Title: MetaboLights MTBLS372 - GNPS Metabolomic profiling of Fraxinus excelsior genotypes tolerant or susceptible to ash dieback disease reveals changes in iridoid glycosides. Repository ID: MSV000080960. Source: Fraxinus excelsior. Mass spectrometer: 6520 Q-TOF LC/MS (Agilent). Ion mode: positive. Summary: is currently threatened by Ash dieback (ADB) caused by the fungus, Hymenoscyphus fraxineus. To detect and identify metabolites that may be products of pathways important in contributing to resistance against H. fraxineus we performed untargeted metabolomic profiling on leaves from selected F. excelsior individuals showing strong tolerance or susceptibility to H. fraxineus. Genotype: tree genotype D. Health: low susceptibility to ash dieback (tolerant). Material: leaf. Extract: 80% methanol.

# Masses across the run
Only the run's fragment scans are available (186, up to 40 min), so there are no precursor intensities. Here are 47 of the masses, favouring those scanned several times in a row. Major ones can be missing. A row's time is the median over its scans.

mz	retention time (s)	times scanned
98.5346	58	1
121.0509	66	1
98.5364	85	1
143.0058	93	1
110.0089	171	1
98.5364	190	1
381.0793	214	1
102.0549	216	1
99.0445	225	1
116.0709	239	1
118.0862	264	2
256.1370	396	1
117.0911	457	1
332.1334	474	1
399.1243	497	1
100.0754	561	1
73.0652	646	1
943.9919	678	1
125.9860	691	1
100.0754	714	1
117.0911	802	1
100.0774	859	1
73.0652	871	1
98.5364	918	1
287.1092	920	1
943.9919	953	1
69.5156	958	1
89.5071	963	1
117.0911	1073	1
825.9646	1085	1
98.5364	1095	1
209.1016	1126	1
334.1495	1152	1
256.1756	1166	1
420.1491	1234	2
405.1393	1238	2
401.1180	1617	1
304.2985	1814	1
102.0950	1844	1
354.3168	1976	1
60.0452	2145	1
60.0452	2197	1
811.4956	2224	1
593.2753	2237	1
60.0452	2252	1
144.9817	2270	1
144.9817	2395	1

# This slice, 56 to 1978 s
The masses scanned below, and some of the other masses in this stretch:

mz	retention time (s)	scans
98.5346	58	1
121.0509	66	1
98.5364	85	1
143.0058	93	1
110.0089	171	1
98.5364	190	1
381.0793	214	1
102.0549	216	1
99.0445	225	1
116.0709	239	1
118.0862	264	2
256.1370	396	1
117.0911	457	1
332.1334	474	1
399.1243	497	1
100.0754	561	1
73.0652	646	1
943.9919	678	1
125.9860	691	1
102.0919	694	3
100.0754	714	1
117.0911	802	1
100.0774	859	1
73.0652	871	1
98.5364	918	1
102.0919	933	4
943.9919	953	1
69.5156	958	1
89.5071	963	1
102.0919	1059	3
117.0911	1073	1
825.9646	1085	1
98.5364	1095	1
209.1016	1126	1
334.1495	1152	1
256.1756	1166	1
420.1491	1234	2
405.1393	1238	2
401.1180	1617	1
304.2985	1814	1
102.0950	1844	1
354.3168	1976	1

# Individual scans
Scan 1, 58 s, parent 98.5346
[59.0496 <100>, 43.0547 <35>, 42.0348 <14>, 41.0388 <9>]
Formula: undetermined. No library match.

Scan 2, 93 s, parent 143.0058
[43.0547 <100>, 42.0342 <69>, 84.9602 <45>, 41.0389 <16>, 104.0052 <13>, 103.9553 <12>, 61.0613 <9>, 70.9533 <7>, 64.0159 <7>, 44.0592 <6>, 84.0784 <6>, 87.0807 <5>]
Formula: undetermined. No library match.

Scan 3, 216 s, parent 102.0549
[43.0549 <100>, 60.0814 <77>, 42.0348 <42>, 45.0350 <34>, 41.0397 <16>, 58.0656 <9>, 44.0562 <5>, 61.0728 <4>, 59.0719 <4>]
C4H8NO2+; most likely C4H7NO2 as [M+H]+. No structure assigned. (p = 0.96).
Fragment ions:
- 58.0656 = C3H8N+ loss of CO2
- 43.0549 = C3H7+ loss of CHNO2
- 42.0348 = C2H4N+ loss of C2H4O2

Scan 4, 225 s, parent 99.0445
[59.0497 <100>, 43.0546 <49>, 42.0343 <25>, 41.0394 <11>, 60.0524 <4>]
Fragments with one fitting formula: 59.0497 C3H7O+, 43.0546 C3H7+, 42.0343 C2H4N+, 41.0394 C3H5+. Formula: undetermined. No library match.

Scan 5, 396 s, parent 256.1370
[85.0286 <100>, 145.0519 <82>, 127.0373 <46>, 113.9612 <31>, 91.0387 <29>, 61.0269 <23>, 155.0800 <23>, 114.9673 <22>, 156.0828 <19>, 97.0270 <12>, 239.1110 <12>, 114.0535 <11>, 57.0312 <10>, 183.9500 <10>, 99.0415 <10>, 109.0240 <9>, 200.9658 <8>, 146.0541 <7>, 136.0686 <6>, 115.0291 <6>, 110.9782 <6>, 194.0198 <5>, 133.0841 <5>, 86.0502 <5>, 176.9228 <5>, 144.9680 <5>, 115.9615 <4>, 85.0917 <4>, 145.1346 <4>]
Ion formula probably C9H22NO7+. The call may need more than this one scan. Some main peaks are unassigned, so the spectrum may be mixed.

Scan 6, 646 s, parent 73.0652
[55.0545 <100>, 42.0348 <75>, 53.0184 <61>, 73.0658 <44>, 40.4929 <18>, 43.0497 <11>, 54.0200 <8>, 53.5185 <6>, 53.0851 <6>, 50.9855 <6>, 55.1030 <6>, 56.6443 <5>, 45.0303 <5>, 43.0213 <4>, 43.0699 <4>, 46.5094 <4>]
Ion formula probably C4H9O+. The call may need more than this one scan. Some main peaks are unassigned, so the spectrum may be mixed.

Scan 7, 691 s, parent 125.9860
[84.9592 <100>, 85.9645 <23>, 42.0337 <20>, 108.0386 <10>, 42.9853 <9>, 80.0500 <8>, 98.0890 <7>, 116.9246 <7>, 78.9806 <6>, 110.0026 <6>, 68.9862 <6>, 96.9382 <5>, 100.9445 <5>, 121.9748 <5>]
Formula: undetermined. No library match.

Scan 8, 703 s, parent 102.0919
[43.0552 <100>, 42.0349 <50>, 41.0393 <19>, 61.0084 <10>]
The ion is C5H12NO+. Another ion of the same compound would help confirm this. (p = 0.96).
Fragment ions:
- 43.0552 = C3H7+ loss of C2H5NO
- 41.0393 = C3H5+ loss of C2H7NO

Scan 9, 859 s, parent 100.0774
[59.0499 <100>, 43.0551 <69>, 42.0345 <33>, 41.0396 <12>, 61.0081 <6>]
Fragments with one fitting formula: 59.0499 C3H7O+, 43.0551 C3H7+, 42.0345 C2H4N+. Formula: undetermined. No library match.

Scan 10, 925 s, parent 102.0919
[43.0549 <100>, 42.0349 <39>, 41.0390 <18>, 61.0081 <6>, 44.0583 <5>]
The ion is C5H12NO+. Another ion of the same compound would help confirm this. (p = 0.97).
Fragment ions:
- 43.0549 = C3H7+ loss of C2H5NO
- 41.0390 = C3H5+ loss of C2H7NO

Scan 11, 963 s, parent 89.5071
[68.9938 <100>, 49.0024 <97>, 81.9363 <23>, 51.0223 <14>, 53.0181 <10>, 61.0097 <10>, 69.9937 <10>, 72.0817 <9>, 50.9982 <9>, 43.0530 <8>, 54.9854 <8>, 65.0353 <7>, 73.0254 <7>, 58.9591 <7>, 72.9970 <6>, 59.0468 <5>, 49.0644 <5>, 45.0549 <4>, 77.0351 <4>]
Formula: undetermined. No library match.

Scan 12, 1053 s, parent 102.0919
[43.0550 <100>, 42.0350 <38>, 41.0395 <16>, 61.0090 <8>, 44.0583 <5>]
The ion is C5H12NO+. Another ion of the same compound would help confirm this. (p = 0.92).
Fragment ions:
- 43.0550 = C3H7+ loss of C2H5NO
- 41.0395 = C3H5+ loss of C2H7NO

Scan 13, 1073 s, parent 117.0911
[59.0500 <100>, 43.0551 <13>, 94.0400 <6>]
The ion is C6H13O2+. (p = 1.00).
Fragment ions:
- 59.0500 = C3H7O+ loss of C3H6O
- 43.0551 = C3H7+ loss of C3H6O2

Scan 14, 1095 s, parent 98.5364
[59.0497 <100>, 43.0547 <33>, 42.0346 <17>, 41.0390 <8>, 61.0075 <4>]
Formula: undetermined. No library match.

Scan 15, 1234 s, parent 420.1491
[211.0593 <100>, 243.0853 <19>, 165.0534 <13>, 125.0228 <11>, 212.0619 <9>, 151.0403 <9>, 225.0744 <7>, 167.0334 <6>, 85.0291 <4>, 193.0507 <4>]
C17H26NO11+; most likely C17H22O11 as [M+NH4]+. No structure assigned. (p = 0.97).
Possible structures for C17H22O11 [M+NH4]+ (probability):
- COC(=O)C1=COC(OC2OC(CO)C(O)C(=O)C2O)C2C(C)OC(=O)CC12 (in silico), p=0.15
- other, p=0.85
Fragment ions:
- 243.0853 = C11H15O6+
- 225.0744 = C11H13O5+
- 211.0593 = C10H11O5+
- 167.0334 = C8H7O4+
- 165.0534 = C9H9O3+
- 125.0228 = C6H5O3+
- 85.0291 = C4H5O2+

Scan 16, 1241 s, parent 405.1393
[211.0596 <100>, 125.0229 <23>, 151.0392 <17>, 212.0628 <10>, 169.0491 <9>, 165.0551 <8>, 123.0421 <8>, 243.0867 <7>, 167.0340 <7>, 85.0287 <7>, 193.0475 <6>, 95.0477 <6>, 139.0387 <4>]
C17H25O11+; most likely C17H24O11 as [M+H]+. No structure assigned. (p = 0.91).
Possible structures for C17H24O11 [M+H]+ (probability):
- Kingiside, COC(=O)C1=COC(OC2OC(CO)C(O)C(O)C2O)C2C(C)OC(=O)CC12, p=0.06
- hastatoside, COC(=O)C1=COC(OC2OC(CO)C(O)C(O)C2O)C2C(C)CC(=O)C12O, p=0.05
- COC(=O)C1=COC(OC2OC(CO)C(O)C(O)C2O)C(C2CO2)C1CC=O, p=0.04
- other, p=0.85
Fragment ions:
- 243.0867 = C11H15O6+
- 211.0596 = C10H11O5+
- 193.0475 = C10H9O4+
- 169.0491 = C8H9O4+
- 167.0340 = C8H7O4+
- 165.0551 = C9H9O3+
- 151.0392 = C8H7O3+
- 139.0387 = C7H7O3+
- 125.0229 = C6H5O3+
- 95.0477 = C6H7O+
- 85.0287 = C4H5O2+

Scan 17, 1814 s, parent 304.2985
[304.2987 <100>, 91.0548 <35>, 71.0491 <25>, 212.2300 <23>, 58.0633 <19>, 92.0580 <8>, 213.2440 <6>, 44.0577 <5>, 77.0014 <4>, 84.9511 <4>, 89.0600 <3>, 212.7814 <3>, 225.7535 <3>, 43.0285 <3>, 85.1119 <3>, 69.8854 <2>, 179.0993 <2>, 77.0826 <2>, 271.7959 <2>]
Ion formula probably C21H38N+.

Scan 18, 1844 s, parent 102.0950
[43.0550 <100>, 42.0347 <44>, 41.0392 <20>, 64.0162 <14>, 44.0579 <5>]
Formula: undetermined. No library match.

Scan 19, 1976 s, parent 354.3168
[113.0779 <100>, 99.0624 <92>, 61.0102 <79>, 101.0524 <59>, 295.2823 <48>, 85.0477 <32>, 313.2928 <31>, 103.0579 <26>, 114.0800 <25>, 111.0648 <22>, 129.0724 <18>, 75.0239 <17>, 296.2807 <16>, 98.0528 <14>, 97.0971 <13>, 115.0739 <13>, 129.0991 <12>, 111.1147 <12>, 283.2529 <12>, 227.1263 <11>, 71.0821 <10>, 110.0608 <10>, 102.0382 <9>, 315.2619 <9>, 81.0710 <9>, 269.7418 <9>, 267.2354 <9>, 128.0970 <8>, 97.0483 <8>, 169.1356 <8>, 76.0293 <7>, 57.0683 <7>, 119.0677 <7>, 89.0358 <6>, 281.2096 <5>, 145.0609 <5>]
Fragments with one fitting formula: 110.0608 C6H8NO+. Formula: undetermined. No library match.

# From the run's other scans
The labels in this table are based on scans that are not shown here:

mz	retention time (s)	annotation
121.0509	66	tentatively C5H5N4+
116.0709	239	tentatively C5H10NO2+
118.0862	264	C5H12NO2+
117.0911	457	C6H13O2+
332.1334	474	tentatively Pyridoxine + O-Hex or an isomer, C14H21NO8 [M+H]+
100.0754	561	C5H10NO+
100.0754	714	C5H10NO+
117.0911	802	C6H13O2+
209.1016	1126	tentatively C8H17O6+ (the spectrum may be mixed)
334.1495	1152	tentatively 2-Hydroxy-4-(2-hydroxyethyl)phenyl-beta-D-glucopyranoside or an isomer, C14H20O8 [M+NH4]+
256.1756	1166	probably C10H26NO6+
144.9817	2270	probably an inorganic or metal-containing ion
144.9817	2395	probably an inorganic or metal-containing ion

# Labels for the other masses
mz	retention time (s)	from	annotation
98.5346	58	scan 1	unknown
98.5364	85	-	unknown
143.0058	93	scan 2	unknown
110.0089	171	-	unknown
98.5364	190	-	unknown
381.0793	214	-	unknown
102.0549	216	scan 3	probably C4H7NO2 [M+H]+
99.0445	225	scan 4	unknown
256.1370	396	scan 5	tentatively C9H22NO7+ (the spectrum may be mixed)
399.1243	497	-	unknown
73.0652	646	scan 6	tentatively C4H9O+ (the spectrum may be mixed)
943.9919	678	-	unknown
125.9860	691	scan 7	unknown
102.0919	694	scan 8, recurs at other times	probably C5H12NO+ (perhaps background, or a peak's tail)
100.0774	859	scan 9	unknown
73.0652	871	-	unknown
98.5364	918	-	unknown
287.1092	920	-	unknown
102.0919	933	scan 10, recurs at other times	probably C5H12NO+ (perhaps background, or a peak's tail)
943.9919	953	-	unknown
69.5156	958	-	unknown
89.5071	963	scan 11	unknown
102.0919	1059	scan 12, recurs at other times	probably C5H12NO+ (perhaps background, or a peak's tail)
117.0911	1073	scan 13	C6H13O2+
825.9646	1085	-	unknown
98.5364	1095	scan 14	unknown
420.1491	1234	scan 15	probably C17H22O11 [M+NH4]+
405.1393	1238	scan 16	probably C17H24O11 [M+H]+
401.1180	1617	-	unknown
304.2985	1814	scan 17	tentatively C21H38N+
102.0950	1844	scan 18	unknown
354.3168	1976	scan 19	unknown
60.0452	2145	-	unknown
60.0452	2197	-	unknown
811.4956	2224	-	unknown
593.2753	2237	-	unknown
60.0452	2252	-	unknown